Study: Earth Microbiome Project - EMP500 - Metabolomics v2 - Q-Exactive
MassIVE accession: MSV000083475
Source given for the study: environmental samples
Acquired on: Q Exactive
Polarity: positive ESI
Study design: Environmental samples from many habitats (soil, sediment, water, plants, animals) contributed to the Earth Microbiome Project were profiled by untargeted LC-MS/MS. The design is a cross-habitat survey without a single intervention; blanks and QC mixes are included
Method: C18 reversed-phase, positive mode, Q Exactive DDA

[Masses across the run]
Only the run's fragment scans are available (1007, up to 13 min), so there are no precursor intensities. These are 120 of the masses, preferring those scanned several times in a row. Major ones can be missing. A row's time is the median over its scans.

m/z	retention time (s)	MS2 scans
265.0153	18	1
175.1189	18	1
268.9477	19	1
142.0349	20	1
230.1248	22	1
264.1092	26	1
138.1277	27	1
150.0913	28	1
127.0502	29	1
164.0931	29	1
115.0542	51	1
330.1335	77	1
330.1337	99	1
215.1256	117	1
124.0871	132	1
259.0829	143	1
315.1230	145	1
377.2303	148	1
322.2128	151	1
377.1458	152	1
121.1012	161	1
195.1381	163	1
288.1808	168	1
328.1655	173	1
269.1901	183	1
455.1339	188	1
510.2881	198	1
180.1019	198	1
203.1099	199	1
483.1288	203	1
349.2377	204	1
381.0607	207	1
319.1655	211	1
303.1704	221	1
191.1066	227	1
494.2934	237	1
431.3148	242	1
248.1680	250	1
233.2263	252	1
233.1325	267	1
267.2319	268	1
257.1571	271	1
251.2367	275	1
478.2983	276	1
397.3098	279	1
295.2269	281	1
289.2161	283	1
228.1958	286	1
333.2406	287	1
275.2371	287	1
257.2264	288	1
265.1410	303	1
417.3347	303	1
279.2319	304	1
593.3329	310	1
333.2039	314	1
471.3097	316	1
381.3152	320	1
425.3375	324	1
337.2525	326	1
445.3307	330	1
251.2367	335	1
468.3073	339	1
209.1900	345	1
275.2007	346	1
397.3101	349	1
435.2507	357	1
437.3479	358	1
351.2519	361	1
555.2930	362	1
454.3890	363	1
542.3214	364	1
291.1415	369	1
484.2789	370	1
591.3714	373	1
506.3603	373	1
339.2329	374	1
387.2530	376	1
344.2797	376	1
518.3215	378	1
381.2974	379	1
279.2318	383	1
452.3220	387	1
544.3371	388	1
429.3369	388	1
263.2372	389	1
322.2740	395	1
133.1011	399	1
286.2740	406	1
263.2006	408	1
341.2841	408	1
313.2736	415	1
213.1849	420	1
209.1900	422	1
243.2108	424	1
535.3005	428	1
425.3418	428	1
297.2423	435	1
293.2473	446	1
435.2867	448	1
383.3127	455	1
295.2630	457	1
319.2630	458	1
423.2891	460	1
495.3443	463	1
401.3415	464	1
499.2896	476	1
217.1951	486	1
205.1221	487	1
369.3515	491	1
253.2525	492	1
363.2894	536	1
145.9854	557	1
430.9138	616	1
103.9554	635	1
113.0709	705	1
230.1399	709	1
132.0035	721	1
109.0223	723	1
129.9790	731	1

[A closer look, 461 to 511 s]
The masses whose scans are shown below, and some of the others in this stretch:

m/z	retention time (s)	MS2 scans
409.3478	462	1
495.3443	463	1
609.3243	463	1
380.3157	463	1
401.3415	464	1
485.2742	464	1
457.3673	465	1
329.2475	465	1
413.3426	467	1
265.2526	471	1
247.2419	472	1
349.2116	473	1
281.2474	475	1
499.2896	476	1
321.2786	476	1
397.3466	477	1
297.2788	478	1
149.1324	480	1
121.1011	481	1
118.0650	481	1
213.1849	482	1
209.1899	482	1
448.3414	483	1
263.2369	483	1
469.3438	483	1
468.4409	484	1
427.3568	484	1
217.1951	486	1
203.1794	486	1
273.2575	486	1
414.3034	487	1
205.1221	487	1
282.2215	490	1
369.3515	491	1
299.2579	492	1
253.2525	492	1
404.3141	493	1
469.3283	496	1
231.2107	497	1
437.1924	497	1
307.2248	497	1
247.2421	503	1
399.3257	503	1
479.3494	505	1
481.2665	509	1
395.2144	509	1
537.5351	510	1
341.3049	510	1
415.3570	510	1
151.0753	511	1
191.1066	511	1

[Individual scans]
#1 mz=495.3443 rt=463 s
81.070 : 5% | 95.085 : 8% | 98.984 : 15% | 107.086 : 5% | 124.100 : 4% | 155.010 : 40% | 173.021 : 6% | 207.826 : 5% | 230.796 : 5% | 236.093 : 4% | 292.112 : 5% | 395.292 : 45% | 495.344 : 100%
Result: Ion C30H48NaO4+, likely [M+Na]+ of C30H48O4; structure open. This scan alone may not settle the call. Estimated probability 0.84.
Structure candidates for C30H48O4 [M+Na]+, most likely first: 0.10 27-Hydroxyisomangiferolic acid, CC(CCC=C(CO)C(=O)O)C1CCC2(C)C3CCC4C(C)(C)C(O)CCC45CC35CCC12C; 0.06 CC(=CCCC(C)=CCCC1C(C)(O)CCC2C(C)(C)C(=O)CCC12C)CCC=C(C)C(=O)O; 0.03 3,22-Dihydroxycycloart-24-en-26-oic acid, CC(=CCC(O)C(C)C1CCC2(C)C3CCC4C(C)(C)C(O)CCC45CC35CCC12C)C(=O)O; 0.81 none of these

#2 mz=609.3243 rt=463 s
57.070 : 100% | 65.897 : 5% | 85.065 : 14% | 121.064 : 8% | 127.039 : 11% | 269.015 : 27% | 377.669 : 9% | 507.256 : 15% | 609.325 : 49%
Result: Fragments with one fitting formula: 127.039 C6H7O3+, 85.065 C5H9O+. No formula scored well. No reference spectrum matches.

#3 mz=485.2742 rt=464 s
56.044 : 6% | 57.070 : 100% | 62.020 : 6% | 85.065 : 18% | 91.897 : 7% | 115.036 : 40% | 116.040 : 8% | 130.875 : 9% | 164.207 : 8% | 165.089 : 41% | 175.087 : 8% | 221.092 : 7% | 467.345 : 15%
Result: Fragments with one fitting formula: 85.065 C5H9O+, 57.070 C4H9+. No formula scored well. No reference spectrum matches.

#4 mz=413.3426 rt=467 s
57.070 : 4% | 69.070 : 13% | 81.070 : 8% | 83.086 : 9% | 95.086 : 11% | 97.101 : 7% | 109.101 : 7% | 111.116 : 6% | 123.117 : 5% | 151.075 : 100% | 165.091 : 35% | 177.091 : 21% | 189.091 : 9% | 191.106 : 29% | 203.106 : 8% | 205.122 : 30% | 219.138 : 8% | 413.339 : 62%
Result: Assigned product ions: 165.091 C10H13O2+, 151.075 C9H11O2+. Tentatively CC(C)=CCCC(C)CCCC(C)=CCCC1(C)CCc2cc(O)c(C)c(C)c2O1 or a related isomer (C28H44O2, [M+H]+). Estimated probability 0.52. Class: Prenol lipids.
Structure candidates for C28H44O2 [M+H]+, most likely first: 0.37 CC(C)=CCCC(C)CCCC(C)=CCCC1(C)CCc2cc(O)c(C)c(C)c2O1; 0.20 CC(=CCCC1(C)CCc2c(C)c(O)cc(C)c2O1)CCC=C(C)CCCC(C)C; 0.03 C=CC(C(C)CCC=C(C)CCCC(C)C)C1(C)CCc2c(C)c(O)cc(C)c2O1; 0.40 none of these

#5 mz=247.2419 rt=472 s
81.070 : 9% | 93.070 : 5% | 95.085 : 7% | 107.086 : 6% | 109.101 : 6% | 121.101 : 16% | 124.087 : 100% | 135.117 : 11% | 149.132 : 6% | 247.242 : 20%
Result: Assigned product ions: 135.117 C10H15+, 81.070 C6H9+. Composition C18H31+; not identified further. Much of the strong signal is not assigned to this ion.

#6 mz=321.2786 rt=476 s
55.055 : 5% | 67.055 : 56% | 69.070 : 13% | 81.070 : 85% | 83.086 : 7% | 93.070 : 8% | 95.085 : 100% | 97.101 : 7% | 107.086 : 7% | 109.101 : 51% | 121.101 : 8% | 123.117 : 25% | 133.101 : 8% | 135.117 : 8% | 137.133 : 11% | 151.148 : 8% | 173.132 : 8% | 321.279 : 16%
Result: Fragments: 123.117 C9H15+, 109.101 C8H13+, 95.085 C7H11+, 81.070 C6H9+, 69.070 C5H9+, 67.055 C5H7+. Tentatively the lipid FA 20:2;O methyl ester (C21H38O3, [M+H-H2O]+). Estimated probability 0.85.

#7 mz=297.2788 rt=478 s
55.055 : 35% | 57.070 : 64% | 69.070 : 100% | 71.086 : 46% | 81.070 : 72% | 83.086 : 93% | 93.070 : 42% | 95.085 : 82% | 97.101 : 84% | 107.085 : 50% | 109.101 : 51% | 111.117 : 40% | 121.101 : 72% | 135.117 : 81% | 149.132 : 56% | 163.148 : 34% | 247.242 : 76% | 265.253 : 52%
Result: Mass differences fit CH4O to 265.253. Assigned product ions: 247.242 C18H31+, 135.117 C10H15+, 97.101 C7H13+, 95.085 C7H11+, 83.086 C6H11+, 69.070 C5H9+. Tentatively the lipid FA 18:1 methyl ester (C19H36O2, [M+H]+). Estimated probability 0.65.

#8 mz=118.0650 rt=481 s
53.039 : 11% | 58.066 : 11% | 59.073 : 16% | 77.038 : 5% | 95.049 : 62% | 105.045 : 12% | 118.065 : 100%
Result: Fragments: 77.038 C6H5+, 53.039 C4H5+. Best ion formula, uncertain: C8H8N+.

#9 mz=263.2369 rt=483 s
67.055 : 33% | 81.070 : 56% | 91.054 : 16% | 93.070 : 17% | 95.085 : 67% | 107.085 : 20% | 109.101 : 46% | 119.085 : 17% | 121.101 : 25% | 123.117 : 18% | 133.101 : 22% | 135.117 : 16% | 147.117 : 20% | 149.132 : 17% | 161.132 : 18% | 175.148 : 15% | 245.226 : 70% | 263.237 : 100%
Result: Mass differences fit H2O to 245.226. Peaks explained: 245.226 C18H29+, 109.101 C8H13+, 95.085 C7H11+, 81.070 C6H9+. Composition C18H31O+; not identified further. Estimated probability 1.00. Class: Fatty Acyls.

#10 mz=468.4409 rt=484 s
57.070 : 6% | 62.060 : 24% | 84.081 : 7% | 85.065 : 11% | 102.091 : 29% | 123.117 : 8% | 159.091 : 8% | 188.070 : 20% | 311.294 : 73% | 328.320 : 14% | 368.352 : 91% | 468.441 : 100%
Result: Peaks explained: 368.352 C23H46NO2+, 311.294 C20H39O2+, 102.091 C5H12NO+, 62.060 C2H8NO+. Likely CCCCCCCCCCCCCCCCCC(=O)OCCN1C(C)(C)CC(O)CC1(C)C or a close isomer (C29H57NO3, [M+H]+). Estimated probability 0.71. Class: Fatty Acyls.

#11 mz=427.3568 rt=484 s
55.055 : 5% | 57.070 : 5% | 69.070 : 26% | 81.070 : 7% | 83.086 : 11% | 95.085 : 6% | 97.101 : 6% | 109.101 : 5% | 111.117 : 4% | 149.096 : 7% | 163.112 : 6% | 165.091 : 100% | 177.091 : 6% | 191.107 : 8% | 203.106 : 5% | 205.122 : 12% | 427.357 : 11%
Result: Assigned product ions: 205.122 C13H17O2+, 165.091 C10H13O2+, 83.086 C6H11+, 69.070 C5H9+. Ion C29H47O2+, likely [M+H]+ of C29H46O2; structure open. Estimated probability 0.84. Class: Prenol lipids.
Structure candidates for C29H46O2 [M+H]+, most likely first: 0.49 CC(C)=CCCC(C)=CCCC(C)CCCC1(C)CCc2c(C)c(O)c(C)c(C)c2O1; 0.51 none of these

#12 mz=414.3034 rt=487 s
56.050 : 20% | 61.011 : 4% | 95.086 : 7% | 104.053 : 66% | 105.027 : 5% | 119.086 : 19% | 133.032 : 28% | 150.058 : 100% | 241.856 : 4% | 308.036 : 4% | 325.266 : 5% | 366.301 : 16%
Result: Mass differences fit CH4S to 366.301. Fragments: 150.058 C5H12NO2S+, 133.032 C5H9O2S+, 104.053 C4H10NS+, 56.050 C3H6N+. Probably FA 18:1 amide of methionine, C23H43NO3S, as [M+H]+. Estimated probability 0.78.

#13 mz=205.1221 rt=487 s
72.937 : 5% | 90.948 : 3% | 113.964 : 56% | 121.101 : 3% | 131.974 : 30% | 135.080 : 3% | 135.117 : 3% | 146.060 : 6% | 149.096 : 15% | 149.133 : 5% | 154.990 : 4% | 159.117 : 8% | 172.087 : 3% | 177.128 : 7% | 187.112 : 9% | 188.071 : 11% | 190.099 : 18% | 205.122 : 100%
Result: Mass differences fit H2O to 187.112, CO to 177.128, CH2O2 to 159.117. Composition C13H17O2+; not identified further. This scan alone may not settle the call.

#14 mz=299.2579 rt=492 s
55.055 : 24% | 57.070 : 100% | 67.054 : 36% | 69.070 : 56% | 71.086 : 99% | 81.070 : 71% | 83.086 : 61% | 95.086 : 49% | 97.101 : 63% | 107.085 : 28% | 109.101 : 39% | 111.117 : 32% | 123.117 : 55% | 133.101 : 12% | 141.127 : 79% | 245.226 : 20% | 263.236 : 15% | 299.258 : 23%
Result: Mass differences fit 2 H2O to 263.236, 3 H2O to 245.226. Assigned product ions: 141.127 C9H17O+, 97.101 C7H13+, 83.086 C6H11+, 81.070 C6H9+, 71.086 C5H11+, 57.070 C4H9+. Ion C18H35O3+, likely [M+H]+ of C18H34O3; structure open. Estimated probability 0.82. Class: Fatty Acyls.

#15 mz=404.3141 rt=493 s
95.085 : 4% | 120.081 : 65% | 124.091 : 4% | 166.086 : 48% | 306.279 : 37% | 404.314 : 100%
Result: Tentatively the lipid FA 18:1 amide of valine (C23H43NO3, [M+Na]+). Another ion of the same compound would help confirm this. Estimated probability 0.52.

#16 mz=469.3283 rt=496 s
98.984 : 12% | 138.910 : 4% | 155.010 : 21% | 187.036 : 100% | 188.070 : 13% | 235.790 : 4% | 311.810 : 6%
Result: Best ion formula, uncertain: C28H46NaO4+. Another ion of the same compound would help confirm this. Estimated probability 0.82.

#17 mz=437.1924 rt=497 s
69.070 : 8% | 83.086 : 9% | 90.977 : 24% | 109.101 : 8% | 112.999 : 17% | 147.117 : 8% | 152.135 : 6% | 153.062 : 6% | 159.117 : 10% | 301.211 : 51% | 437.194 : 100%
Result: Best ion formula, uncertain: C24H30NaO6+. Another ion of the same compound would help confirm this.

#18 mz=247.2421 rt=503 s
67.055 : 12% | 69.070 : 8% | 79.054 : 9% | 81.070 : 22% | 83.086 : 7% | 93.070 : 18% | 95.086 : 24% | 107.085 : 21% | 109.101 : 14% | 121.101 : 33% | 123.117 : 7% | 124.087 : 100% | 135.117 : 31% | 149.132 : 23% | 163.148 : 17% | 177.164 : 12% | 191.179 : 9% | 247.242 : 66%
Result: Assigned ions: 149.132 C11H17+, 135.117 C10H15+, 95.086 C7H11+. Composition C18H31+; not identified further. Estimated probability 1.00.
Structure candidates, most likely first: 0.16 octadeca-7,9,12-trien-6-ol, CCCCCC=CCC=CC=CC(O)CCCCC as [M+H-H2O]+; 0.08 octadeca-9,12,15-trien-8-ol, CCC=CCC=CCC=CC(O)CCCCCCC as [M+H-H2O]+; 0.06 octadeca-3,6,9,12-tetraene, CCC=CCC=CCC=CCC=CCCCCC as [M+H]+; 0.70 none of these

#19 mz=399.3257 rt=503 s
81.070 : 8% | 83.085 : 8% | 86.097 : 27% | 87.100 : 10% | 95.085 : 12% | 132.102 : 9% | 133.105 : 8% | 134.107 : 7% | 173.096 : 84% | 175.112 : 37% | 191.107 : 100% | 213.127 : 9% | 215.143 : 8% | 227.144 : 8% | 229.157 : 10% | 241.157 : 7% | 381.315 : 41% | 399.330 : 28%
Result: Mass differences fit H2O to 381.315. Fragments with one fitting formula: 132.102 C6H14NO2+, 95.085 C7H11+, 86.097 C5H12N+, 83.085 C6H11+, 81.070 C6H9+. Often a marker: 86.097 (leucine or isoleucine immonium); isomers are possible. No formula scored well. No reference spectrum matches.

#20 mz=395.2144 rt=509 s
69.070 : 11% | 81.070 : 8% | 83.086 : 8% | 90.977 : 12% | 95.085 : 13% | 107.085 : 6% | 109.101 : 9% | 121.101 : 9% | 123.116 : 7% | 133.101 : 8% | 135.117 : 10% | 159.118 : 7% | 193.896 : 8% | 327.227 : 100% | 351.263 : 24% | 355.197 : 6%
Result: Fragments with one fitting formula: 135.117 C10H15+, 133.101 C10H13+, 109.101 C8H13+, 95.085 C7H11+, 69.070 C5H9+. No formula scored well. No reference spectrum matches.

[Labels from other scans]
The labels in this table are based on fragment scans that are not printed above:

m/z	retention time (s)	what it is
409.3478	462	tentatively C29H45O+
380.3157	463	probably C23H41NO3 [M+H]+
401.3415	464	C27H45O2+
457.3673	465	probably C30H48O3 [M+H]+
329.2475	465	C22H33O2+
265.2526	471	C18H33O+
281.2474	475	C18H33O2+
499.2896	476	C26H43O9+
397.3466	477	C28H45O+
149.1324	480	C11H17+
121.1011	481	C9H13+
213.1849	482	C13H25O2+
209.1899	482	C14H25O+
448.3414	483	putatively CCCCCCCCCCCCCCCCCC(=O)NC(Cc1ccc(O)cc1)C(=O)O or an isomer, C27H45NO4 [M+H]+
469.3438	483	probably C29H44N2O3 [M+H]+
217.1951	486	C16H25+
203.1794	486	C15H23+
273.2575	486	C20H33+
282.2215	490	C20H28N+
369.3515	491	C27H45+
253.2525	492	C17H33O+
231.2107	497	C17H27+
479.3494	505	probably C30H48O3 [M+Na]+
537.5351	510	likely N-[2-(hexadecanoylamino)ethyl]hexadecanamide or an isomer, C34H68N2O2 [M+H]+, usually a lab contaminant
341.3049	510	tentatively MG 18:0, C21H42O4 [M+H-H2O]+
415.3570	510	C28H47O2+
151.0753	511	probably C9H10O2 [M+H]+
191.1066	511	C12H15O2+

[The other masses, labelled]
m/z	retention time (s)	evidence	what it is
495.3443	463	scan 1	probably C30H48O4 [M+Na]+
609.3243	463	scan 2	no label
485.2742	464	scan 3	no label
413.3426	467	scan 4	tentatively CC(C)=CCCC(C)CCCC(C)=CCCC1(C)CCc2cc(O)c(C)c(C)c2O1 or an isomer, C28H44O2 [M+H]+
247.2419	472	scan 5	probably C18H31+ (the spectrum may be mixed)
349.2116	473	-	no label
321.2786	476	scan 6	tentatively FA 20:2;O methyl ester, C21H38O3 [M+H-H2O]+
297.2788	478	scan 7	tentatively FA 18:1 methyl ester, C19H36O2 [M+H]+
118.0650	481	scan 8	tentatively C8H8N+
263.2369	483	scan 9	C18H31O+
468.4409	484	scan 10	likely CCCCCCCCCCCCCCCCCC(=O)OCCN1C(C)(C)CC(O)CC1(C)C or an isomer, C29H57NO3 [M+H]+, usually a lab contaminant
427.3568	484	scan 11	probably C29H46O2 [M+H]+
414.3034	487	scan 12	likely FA 18:1 amide of methionine, C23H43NO3S [M+H]+
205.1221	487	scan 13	probably C13H17O2+
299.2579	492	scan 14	probably C18H34O3 [M+H]+
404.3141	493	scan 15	tentatively FA 18:1 amide of valine, C23H43NO3 [M+Na]+
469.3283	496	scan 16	tentatively C28H46NaO4+
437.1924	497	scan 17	tentatively C24H30NaO6+
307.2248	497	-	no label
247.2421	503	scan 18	C18H31+
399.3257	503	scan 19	no label
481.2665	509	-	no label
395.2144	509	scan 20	no label